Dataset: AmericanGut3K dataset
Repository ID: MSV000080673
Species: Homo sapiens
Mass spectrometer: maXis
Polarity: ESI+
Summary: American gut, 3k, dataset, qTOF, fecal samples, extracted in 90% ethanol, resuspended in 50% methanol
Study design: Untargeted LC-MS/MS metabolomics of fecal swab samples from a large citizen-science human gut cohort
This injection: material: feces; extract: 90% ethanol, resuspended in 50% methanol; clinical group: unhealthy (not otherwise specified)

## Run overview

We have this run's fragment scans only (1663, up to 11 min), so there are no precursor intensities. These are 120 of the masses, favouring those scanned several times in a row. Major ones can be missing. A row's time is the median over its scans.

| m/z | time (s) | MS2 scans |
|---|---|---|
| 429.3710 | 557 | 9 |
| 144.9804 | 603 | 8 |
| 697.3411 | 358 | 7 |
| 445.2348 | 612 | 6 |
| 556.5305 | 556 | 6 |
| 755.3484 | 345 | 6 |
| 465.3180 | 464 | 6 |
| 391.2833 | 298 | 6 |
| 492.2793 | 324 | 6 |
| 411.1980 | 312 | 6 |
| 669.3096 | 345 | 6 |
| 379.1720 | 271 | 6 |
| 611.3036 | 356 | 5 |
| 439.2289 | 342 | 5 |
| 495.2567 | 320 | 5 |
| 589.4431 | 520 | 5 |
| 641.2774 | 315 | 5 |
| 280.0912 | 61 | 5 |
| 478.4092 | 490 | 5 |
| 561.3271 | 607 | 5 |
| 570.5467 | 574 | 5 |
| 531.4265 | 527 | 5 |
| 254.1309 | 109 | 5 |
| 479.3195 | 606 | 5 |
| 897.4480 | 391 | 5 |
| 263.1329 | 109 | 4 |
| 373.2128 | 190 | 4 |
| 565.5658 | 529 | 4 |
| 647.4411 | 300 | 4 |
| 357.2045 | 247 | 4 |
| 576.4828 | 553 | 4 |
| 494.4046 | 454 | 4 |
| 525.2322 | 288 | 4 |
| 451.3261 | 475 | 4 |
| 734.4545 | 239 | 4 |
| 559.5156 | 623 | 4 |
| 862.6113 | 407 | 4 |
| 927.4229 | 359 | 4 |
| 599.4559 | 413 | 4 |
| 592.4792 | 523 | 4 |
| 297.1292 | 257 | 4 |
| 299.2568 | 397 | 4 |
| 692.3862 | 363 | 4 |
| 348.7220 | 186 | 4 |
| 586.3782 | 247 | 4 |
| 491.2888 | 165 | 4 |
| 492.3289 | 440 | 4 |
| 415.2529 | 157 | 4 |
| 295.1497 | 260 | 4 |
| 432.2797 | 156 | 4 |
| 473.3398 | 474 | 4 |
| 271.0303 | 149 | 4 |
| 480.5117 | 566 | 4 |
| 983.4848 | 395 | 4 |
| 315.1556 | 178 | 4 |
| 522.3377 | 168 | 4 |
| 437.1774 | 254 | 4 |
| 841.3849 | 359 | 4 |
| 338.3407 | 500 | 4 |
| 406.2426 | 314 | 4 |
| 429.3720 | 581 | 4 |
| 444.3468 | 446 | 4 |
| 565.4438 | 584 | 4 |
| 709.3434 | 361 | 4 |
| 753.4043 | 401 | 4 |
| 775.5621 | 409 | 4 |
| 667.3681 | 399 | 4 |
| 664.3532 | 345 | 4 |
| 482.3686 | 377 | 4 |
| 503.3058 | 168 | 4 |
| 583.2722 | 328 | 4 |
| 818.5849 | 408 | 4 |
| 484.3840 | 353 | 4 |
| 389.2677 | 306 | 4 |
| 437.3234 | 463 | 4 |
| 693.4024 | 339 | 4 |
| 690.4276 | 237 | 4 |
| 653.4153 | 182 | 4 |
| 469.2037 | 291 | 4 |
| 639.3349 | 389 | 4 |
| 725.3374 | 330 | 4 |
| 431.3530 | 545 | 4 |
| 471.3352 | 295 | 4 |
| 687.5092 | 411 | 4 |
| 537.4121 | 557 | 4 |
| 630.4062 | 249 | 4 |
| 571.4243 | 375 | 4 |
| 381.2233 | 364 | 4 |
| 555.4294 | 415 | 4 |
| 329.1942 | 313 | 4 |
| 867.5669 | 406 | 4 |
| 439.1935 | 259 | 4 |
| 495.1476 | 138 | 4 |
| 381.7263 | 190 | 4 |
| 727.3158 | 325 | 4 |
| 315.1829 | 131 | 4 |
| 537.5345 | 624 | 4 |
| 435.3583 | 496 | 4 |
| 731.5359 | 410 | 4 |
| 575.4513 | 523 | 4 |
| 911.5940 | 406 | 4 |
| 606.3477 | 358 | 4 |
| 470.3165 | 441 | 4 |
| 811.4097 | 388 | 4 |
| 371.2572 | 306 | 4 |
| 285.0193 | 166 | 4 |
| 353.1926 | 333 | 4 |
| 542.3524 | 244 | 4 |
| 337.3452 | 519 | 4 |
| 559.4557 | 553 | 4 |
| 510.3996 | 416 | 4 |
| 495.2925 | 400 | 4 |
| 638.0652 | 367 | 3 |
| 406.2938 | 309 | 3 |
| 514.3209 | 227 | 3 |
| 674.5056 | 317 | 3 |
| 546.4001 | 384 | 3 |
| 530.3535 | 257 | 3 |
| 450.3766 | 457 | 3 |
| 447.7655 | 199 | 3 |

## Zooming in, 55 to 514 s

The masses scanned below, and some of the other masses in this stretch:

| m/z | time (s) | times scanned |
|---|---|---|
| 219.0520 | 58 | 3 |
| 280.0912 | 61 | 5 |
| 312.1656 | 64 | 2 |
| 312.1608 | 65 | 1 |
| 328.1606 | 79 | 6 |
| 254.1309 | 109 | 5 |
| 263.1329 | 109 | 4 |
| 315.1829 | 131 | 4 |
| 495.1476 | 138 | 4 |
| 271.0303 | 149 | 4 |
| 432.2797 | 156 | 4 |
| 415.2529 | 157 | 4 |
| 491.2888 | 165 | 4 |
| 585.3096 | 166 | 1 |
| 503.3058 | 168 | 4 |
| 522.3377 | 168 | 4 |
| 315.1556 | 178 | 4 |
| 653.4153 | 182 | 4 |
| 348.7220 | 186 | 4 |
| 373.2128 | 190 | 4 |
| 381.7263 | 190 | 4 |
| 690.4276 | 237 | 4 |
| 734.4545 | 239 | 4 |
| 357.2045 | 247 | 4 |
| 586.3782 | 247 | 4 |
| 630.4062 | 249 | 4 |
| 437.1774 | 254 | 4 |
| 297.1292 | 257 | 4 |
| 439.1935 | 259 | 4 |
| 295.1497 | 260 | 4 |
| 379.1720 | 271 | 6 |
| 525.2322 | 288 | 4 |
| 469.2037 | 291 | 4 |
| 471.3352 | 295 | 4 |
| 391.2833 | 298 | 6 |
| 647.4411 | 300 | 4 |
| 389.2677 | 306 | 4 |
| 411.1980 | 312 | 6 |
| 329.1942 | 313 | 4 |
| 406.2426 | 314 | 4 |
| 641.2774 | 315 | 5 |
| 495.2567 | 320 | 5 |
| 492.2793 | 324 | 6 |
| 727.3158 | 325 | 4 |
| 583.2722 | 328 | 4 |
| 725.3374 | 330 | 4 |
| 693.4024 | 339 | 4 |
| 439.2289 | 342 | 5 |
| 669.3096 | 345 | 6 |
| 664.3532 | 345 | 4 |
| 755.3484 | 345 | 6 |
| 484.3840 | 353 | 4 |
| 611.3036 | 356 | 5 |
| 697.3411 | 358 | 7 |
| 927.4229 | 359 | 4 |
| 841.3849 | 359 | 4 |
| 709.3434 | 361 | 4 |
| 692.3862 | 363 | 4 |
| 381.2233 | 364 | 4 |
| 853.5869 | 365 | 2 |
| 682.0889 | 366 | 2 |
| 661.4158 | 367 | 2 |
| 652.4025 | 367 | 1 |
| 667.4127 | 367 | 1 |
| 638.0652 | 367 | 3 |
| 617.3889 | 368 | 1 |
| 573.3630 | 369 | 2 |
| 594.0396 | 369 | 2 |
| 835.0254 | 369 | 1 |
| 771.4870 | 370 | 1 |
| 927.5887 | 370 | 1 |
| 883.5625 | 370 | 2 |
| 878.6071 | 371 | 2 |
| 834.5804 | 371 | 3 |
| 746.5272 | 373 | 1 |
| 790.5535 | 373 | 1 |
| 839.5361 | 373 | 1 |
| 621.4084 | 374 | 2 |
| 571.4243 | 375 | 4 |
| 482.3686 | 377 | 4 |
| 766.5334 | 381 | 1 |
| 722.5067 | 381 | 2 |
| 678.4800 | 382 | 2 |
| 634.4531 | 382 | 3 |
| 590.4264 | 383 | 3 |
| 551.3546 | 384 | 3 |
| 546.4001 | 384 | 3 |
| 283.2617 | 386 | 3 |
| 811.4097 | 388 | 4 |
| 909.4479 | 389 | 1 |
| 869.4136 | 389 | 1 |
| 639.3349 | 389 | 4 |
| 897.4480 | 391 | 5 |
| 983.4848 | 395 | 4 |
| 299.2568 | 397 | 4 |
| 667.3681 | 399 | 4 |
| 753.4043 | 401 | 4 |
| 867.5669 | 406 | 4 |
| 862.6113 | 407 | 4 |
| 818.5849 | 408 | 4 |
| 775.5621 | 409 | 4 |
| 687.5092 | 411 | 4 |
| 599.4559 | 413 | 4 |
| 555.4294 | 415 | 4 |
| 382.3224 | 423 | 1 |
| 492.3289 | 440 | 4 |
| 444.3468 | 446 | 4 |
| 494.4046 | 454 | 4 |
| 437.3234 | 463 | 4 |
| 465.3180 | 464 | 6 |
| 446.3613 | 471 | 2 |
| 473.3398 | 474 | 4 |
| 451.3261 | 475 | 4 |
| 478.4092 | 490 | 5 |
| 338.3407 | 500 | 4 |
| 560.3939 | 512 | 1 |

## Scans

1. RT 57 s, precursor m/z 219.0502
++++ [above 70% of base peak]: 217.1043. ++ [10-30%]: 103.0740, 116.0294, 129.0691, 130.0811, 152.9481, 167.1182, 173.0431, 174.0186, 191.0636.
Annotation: No confident match or formula.

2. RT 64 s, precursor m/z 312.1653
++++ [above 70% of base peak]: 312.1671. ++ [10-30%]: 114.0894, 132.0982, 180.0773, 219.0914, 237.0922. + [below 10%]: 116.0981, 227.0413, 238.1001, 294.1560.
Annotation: Composition C13H22N5O4+; not identified further.

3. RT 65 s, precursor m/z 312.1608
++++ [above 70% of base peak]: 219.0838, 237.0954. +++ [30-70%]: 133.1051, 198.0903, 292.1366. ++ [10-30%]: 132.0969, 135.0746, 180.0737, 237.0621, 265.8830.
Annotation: Candidate ion formulas, none certain: C16H26NO3S+, score 0.08. Mass differences fit C6H12O6 to 132.0969.

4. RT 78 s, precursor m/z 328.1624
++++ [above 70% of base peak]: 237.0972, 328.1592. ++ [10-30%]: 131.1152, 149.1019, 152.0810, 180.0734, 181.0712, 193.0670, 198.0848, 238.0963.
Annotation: Mass differences fit C3H9NO2 to 237.0972. Low-mass fragments fit 152.0810 C7H10N3O+.

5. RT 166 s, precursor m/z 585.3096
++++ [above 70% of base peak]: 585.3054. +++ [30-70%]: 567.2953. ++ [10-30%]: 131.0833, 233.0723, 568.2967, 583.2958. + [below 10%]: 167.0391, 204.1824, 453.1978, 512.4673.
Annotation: Tentative composition C24H50NaO14+. Another ion of the same compound would help confirm this.

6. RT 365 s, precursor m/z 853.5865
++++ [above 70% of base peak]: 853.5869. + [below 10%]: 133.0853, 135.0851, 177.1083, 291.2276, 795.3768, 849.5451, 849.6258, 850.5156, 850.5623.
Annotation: Tentative composition C42H86NaO15+. Another ion of the same compound would help confirm this.

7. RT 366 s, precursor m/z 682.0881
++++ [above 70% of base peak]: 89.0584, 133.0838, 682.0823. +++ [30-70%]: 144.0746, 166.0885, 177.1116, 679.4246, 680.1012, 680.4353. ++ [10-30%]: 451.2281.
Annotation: No annotation.

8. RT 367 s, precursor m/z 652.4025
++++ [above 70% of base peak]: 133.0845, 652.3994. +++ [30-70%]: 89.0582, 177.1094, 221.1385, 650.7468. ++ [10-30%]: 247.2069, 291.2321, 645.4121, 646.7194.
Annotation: Tentative composition C35H58NO10+. This spectrum alone may not be enough to confirm it.

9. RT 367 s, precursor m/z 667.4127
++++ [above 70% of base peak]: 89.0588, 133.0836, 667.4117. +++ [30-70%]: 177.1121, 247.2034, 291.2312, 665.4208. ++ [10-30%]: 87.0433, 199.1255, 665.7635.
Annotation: Low-mass fragments fit 89.0588 C4H9O2+, 87.0433 C4H7O2+. Commonly read as 89.0588 (polyethylene glycol unit), though other structures fit.

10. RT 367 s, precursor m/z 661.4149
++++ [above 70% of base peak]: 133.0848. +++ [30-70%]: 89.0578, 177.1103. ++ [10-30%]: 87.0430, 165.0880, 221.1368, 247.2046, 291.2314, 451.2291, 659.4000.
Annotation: Tentative composition C32H62NaO12+. Another ion of the same compound would help confirm this.

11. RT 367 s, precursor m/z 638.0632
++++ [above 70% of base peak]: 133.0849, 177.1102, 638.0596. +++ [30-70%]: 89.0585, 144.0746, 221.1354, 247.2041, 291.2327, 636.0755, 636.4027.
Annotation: Low-mass fragments fit 89.0585 C4H9O2+. Commonly read as 89.0585 (polyethylene glycol unit), though other structures fit.

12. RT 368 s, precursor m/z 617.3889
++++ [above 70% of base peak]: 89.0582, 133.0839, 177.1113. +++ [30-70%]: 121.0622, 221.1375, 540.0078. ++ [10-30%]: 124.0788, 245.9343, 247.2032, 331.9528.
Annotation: Unknown.

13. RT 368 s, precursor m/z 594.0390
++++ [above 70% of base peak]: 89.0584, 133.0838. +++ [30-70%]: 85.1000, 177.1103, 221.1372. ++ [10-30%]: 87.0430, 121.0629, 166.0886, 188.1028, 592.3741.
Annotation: Low-mass fragments fit 87.0430 C4H7O2+, 85.1000 C6H13+.

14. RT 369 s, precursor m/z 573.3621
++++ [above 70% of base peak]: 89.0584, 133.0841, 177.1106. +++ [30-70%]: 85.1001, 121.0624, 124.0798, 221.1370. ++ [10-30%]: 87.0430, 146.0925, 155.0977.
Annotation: Low-mass fragments fit 87.0430 C4H7O2+, 85.1001 C6H13+.

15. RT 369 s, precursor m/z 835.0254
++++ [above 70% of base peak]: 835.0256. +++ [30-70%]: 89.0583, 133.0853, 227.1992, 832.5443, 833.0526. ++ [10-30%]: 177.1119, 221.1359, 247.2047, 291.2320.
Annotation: No annotation.

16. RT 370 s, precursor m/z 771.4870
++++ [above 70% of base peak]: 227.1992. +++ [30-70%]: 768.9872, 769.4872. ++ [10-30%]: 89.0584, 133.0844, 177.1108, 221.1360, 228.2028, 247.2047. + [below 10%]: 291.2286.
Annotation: Tentative composition C39H72NaO13+. A better scan would help confirm this.

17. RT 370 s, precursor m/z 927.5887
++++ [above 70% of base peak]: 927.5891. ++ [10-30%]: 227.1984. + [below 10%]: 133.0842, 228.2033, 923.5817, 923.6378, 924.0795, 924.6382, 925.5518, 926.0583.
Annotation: Tentative composition C44H88NaO18+. A better scan would help confirm this.

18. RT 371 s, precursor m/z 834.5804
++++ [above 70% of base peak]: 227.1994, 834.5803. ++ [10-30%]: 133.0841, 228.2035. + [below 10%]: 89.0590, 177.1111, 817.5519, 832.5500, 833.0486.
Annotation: Likely CCCCCCCCCCCC(=O)OCCOCCOCCOCCOCCOCCOCCOCCOCCOCCOCCOCCOCCOCCO or a close isomer (C40H80O16, [M+NH4]+). (p = 0.76) Likely class: Fatty Acyls.

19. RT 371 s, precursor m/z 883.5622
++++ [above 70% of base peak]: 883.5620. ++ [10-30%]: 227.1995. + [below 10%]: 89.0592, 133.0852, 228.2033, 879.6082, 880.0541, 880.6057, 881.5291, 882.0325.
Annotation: Tentatively CCCCCCCCCCCC(=O)OCCOCCOCCOCCOCCOCCOCCOCCOCCOCCOCCOCCOCCOCCOCCO or a related isomer (C42H84O17, [M+Na]+).

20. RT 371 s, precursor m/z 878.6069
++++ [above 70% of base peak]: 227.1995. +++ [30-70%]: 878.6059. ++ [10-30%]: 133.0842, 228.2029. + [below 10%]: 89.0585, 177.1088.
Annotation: Elutes with scan 19, and together they fit one molecule, C42H84O17, as [M+Na]+ there and [M+NH4]+ here. Likely CCCCCCCCCCCC(=O)OCCOCCOCCOCCOCCOCCOCCOCCOCCOCCOCCOCCOCCOCCOCCO or a close isomer (C42H84O17, [M+NH4]+). (p = 0.76) Likely class: Fatty Acyls.

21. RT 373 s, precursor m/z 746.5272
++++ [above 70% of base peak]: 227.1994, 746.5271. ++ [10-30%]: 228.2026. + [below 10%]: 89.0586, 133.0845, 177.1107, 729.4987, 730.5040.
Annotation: Likely CCCCCCCCCCCC(=O)OCCOCCOCCOCCOCCOCCOCCOCCOCCOCCOCCOCCO or a close isomer (C36H72O14, [M+NH4]+). (p = 0.72) Likely class: Fatty Acyls.

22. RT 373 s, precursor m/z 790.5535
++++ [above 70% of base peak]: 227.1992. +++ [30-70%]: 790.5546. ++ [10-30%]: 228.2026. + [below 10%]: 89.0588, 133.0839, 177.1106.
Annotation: Likely CCCCCCCCCCCC(=O)OCCOCCOCCOCCOCCOCCOCCOCCOCCOCCOCCOCCOCCO or a close isomer (C38H76O15, [M+NH4]+). (p = 0.74) Likely class: Fatty Acyls.

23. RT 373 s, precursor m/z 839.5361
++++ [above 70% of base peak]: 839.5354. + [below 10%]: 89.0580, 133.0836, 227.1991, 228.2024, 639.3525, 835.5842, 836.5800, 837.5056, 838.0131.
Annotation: Elutes with scan 18, and the two masses fit one molecule, C40H80O16, as [M+NH4]+ there and [M+Na]+ here. Tentatively CCCCCCCCCCCC(=O)OCCOCCOCCOCCOCCOCCOCCOCCOCCOCCOCCOCCOCCOCCO or a related isomer (C40H80O16, [M+Na]+).

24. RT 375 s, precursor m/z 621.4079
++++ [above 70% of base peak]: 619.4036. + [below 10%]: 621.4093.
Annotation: Ion C30H60NaO11+, likely [M+Na]+ of C30H60O11; structure open. The selected precursor is its M+2 isotope peak. (p = 0.75)

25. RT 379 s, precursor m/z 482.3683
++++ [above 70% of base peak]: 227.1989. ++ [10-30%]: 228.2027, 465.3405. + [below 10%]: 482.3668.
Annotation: Likely CCCCCCCCCCCC(=O)OCCOCCOCCOCCOCCOCCO or a close isomer (C24H48O8, [M+NH4]+). (p = 0.77) Likely class: Fatty Acyls.

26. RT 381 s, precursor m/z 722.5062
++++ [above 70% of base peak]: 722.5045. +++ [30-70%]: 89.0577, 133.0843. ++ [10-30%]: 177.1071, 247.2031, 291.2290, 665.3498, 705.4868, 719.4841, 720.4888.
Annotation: Composition C37H72NO12+; not identified further.

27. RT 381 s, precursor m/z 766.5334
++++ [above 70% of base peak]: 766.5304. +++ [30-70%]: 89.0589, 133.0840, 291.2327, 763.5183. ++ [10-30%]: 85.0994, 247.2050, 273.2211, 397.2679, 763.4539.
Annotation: Tentative composition C39H76NO13+. A better scan would help confirm this.

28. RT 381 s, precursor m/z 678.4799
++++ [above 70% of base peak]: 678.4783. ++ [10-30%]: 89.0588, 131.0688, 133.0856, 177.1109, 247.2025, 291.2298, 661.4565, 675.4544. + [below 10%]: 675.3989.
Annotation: Tentative composition C35H68NO11+. A better scan would help confirm this.

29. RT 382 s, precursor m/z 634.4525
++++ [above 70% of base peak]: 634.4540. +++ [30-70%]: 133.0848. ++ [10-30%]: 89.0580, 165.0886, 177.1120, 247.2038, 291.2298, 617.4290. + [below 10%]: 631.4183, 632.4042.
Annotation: [M+NH4]+ of C33H60O10; best candidate, uncertain: Nonoxynol-9, CCCCCCCCCc1ccc(OCCOCCOCCOCCOCCOCCOCCOCCOCCO)cc1.

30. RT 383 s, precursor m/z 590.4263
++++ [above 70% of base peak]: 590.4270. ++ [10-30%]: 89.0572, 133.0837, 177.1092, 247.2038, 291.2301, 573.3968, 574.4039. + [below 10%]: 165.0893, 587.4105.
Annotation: Composition C31H60NO9+; not identified further. A better scan would help confirm this.

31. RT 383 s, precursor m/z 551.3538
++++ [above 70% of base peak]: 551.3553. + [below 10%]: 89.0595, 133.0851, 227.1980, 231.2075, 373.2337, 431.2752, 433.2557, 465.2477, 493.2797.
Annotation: Tentative composition C29H52NaO8+. Another ion of the same compound would help confirm this.

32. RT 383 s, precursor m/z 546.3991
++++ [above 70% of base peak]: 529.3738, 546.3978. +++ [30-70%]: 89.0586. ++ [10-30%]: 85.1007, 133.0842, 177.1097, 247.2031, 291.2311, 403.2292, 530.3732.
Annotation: Composition C29H56NO8+; not identified further. A better scan would help confirm this.

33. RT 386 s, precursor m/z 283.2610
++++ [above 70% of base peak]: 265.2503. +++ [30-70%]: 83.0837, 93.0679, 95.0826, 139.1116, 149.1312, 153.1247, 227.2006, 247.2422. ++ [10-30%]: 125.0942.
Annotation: Composition C18H35O2+; not identified further. A better scan would help confirm this.

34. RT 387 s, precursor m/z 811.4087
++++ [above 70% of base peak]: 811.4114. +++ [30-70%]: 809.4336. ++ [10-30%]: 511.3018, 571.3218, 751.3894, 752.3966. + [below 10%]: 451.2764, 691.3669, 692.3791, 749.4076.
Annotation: Tentative composition C41H63O16+. A better scan would help confirm this. (p = 0.75).
Candidates for C41H62O16 [M+H]+, with the chance of each: 10% CCOCC1C2(C)CCC3C(C)(C(OC(C)=O)C(OC(C)=O)C4(C)C3(O)CC(C)C3OC34C(=O)OC)C2C(OC(C)=O)C(OC(C)=O)C1(COC)C(C)OC(C)=O; 8% CCOCC1(C(C)OC(C)=O)C(OC(C)=O)C(OC(C)=O)C2C(C)(CCC3C2(C)C(OC(C)=O)C(OC(C)=O)C2(C)C3(O)CC(C)C3OC32C(=O)OC)C1COC; 82% not listed

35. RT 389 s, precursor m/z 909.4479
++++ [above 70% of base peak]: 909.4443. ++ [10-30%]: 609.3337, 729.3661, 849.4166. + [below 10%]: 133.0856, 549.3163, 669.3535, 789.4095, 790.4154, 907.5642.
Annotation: Tentative composition C44H70NaO18+. A better scan would help confirm this.

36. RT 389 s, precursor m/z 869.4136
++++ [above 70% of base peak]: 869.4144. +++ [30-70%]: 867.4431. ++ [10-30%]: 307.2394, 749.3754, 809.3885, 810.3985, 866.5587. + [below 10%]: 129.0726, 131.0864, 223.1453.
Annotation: Mass differences fit C2H4O2 to 809.3885.

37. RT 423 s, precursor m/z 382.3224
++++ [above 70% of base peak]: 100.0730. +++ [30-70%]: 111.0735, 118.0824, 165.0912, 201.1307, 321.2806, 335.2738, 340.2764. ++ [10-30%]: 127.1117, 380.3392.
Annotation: Mass differences fit C3H6 to 340.2764. Low-mass fragments fit 127.1117 C8H15O+.

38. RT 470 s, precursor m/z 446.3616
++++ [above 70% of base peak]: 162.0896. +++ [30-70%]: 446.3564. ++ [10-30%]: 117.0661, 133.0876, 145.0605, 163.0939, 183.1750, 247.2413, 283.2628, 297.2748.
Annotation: Tentative composition C28H48NO3+. Some main peaks are unassigned, so the spectrum may be mixed.

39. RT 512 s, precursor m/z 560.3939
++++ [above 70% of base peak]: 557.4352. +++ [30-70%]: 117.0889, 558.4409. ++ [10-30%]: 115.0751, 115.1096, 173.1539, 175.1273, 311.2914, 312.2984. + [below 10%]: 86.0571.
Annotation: Low-mass fragments fit 173.1539 C10H21O2+.

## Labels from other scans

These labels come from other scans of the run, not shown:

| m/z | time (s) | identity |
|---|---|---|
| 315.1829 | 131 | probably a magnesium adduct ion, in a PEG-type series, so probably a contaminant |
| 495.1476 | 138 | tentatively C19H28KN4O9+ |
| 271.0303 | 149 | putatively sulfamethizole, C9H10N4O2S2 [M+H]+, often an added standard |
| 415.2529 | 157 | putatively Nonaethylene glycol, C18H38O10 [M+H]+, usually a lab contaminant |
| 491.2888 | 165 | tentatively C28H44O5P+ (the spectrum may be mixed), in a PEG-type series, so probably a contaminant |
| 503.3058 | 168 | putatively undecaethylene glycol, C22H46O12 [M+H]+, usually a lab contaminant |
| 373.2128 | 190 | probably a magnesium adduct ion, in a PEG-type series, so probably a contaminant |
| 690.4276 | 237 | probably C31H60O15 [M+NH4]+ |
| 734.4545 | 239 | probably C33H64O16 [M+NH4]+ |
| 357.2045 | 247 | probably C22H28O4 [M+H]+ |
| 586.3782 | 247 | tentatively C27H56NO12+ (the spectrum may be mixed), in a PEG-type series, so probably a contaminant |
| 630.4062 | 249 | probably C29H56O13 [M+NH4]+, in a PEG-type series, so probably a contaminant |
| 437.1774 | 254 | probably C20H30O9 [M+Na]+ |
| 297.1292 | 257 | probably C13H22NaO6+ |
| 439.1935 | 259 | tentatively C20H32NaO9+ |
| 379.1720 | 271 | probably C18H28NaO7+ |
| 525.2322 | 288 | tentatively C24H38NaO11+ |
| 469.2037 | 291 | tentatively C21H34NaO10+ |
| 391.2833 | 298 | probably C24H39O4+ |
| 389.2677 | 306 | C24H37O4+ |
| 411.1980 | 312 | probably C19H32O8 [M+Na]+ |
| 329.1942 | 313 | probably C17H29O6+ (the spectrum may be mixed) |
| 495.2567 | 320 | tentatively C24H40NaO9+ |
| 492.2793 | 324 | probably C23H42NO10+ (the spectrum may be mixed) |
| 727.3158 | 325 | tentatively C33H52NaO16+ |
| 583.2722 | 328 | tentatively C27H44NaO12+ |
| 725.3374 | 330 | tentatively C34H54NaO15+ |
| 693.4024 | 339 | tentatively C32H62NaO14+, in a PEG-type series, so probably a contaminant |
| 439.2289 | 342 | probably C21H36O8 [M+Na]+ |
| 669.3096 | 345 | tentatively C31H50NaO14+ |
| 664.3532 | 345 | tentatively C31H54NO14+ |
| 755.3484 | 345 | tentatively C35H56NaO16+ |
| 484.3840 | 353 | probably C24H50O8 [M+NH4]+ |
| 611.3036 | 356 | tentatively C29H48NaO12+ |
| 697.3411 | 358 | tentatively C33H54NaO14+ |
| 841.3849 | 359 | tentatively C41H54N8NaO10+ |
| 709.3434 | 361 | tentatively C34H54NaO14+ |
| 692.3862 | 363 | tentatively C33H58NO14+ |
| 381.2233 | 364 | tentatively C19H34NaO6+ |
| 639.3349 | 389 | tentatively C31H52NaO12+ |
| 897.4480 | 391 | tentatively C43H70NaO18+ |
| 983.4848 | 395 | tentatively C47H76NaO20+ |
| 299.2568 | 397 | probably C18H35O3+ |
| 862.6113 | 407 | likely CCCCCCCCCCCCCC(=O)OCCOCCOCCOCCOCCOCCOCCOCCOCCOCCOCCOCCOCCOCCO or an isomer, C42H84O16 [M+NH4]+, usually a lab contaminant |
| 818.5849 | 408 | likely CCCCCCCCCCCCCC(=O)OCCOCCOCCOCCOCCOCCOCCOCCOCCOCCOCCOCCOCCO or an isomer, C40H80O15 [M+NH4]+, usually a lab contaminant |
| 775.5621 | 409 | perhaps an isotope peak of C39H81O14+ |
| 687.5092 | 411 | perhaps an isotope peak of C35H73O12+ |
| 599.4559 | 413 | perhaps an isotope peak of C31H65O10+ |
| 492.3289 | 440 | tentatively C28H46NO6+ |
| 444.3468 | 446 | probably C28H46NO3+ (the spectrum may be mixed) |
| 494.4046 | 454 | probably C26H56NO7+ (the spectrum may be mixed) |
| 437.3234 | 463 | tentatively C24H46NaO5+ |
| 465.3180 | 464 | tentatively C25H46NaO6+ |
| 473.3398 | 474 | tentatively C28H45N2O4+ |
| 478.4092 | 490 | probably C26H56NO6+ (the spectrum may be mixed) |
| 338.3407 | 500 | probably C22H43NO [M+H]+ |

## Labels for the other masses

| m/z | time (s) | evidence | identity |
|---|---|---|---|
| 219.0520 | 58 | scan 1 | no label |
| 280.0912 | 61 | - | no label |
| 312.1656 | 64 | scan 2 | probably C13H22N5O4+ |
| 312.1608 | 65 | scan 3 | no label |
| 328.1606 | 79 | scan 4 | no label |
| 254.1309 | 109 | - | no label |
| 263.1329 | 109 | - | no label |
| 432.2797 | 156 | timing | probably [M+NH4]+ of the molecule that gives 415.2529 (putatively Nonaethylene glycol), usually a lab contaminant |
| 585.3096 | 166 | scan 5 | tentatively C24H50NaO14+ |
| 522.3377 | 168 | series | likely an ethoxylated polymer, in a series 44.026 Da apart in neutral mass |
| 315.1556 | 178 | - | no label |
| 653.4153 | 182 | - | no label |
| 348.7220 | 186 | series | likely an ethoxylated polymer, in a series 44.026 Da apart in neutral mass |
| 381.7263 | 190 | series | likely an ethoxylated polymer, in a series 44.026 Da apart in neutral mass |
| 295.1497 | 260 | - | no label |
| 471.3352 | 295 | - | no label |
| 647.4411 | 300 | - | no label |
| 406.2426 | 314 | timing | probably [M+NH4]+ of the molecule that gives 411.1980 (C19H32O8) |
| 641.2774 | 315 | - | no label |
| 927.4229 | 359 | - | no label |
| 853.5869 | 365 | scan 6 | tentatively C42H86NaO15+ |
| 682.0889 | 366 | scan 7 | no label |
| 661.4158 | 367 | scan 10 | tentatively C32H62NaO12+ |
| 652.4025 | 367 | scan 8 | tentatively C35H58NO10+ |
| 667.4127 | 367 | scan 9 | no label |
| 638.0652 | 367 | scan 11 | no label |
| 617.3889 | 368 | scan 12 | no label |
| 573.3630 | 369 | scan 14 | no label |
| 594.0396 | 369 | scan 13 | no label |
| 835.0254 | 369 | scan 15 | no label |
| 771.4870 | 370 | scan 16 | tentatively C39H72NaO13+ |
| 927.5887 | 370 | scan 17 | tentatively C44H88NaO18+ |
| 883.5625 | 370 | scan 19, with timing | probably [M+Na]+ of the molecule that gives 878.6071 (C42H84O17), usually a lab contaminant |
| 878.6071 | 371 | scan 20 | likely CCCCCCCCCCCC(=O)OCCOCCOCCOCCOCCOCCOCCOCCOCCOCCOCCOCCOCCOCCOCCO or an isomer, C42H84O17 [M+NH4]+, usually a lab contaminant |
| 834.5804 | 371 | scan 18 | likely CCCCCCCCCCCC(=O)OCCOCCOCCOCCOCCOCCOCCOCCOCCOCCOCCOCCOCCOCCO or an isomer, C40H80O16 [M+NH4]+, usually a lab contaminant |
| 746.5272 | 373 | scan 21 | likely CCCCCCCCCCCC(=O)OCCOCCOCCOCCOCCOCCOCCOCCOCCOCCOCCOCCO or an isomer, C36H72O14 [M+NH4]+, usually a lab contaminant |
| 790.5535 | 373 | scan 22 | likely CCCCCCCCCCCC(=O)OCCOCCOCCOCCOCCOCCOCCOCCOCCOCCOCCOCCOCCO or an isomer, C38H76O15 [M+NH4]+, usually a lab contaminant |
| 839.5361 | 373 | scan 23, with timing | probably [M+Na]+ of the molecule that gives 834.5804 (C40H80O16), usually a lab contaminant |
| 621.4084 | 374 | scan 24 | perhaps an isotope peak of C30H60NaO11+ |
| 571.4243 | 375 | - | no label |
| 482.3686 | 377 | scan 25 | likely CCCCCCCCCCCC(=O)OCCOCCOCCOCCOCCOCCO or an isomer, C24H48O8 [M+NH4]+, usually a lab contaminant |
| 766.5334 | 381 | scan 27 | tentatively C39H76NO13+, in a PEG-type series, so probably a contaminant |
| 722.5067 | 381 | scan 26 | probably C37H72NO12+, in a PEG-type series, so probably a contaminant |
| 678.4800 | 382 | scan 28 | tentatively C35H68NO11+, in a PEG-type series, so probably a contaminant |
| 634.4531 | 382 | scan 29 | tentatively Nonoxynol-9, C33H60O10 [M+NH4]+, usually a lab contaminant |
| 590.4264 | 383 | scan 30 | probably C31H60NO9+, in a PEG-type series, so probably a contaminant |
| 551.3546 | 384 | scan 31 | tentatively C29H52NaO8+ |
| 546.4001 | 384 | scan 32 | probably C29H56NO8+, in a PEG-type series, so probably a contaminant |
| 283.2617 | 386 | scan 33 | probably C18H35O2+ |
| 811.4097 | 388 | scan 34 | tentatively C41H63O16+ |
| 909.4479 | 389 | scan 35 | tentatively C44H70NaO18+ |
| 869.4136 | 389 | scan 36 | no label |
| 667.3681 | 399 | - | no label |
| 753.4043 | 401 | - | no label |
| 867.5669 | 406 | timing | probably [M+Na]+ of the molecule that gives 862.6113 (C42H84O16), usually a lab contaminant |
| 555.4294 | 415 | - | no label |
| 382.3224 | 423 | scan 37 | no label |
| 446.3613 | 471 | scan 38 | tentatively C28H48NO3+ (the spectrum may be mixed) |
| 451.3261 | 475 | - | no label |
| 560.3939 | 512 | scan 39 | no label |

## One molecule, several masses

- At 157 s, 2 masses probably come from one molecule, putatively Nonaethylene glycol (C18H38O10), usually a lab contaminant: 415.2529 [M+H]+ and 432.2797 [M+NH4]+.
- At 312 s, 2 masses probably come from one molecule, C19H32O8: 411.1980 [M+Na]+ and 406.2426 [M+NH4]+.
- At 371 s, 2 masses probably come from one molecule, likely CCCCCCCCCCCC(=O)OCCOCCOCCOCCOCCOCCOCCOCCOCCOCCOCCOCCOCCOCCOCCO or an isomer (C42H84O17), usually a lab contaminant: 878.6071 [M+NH4]+ and 883.5625 [M+Na]+.
- At 371 s, 2 masses probably come from one molecule, likely CCCCCCCCCCCC(=O)OCCOCCOCCOCCOCCOCCOCCOCCOCCOCCOCCOCCOCCOCCO or an isomer (C40H80O16), usually a lab contaminant: 834.5804 [M+NH4]+ and 839.5361 [M+Na]+.
- At 407 s, 2 masses probably come from one molecule, likely CCCCCCCCCCCCCC(=O)OCCOCCOCCOCCOCCOCCOCCOCCOCCOCCOCCOCCOCCOCCO or an isomer (C42H84O16), usually a lab contaminant: 862.6113 [M+NH4]+ and 867.5669 [M+Na]+.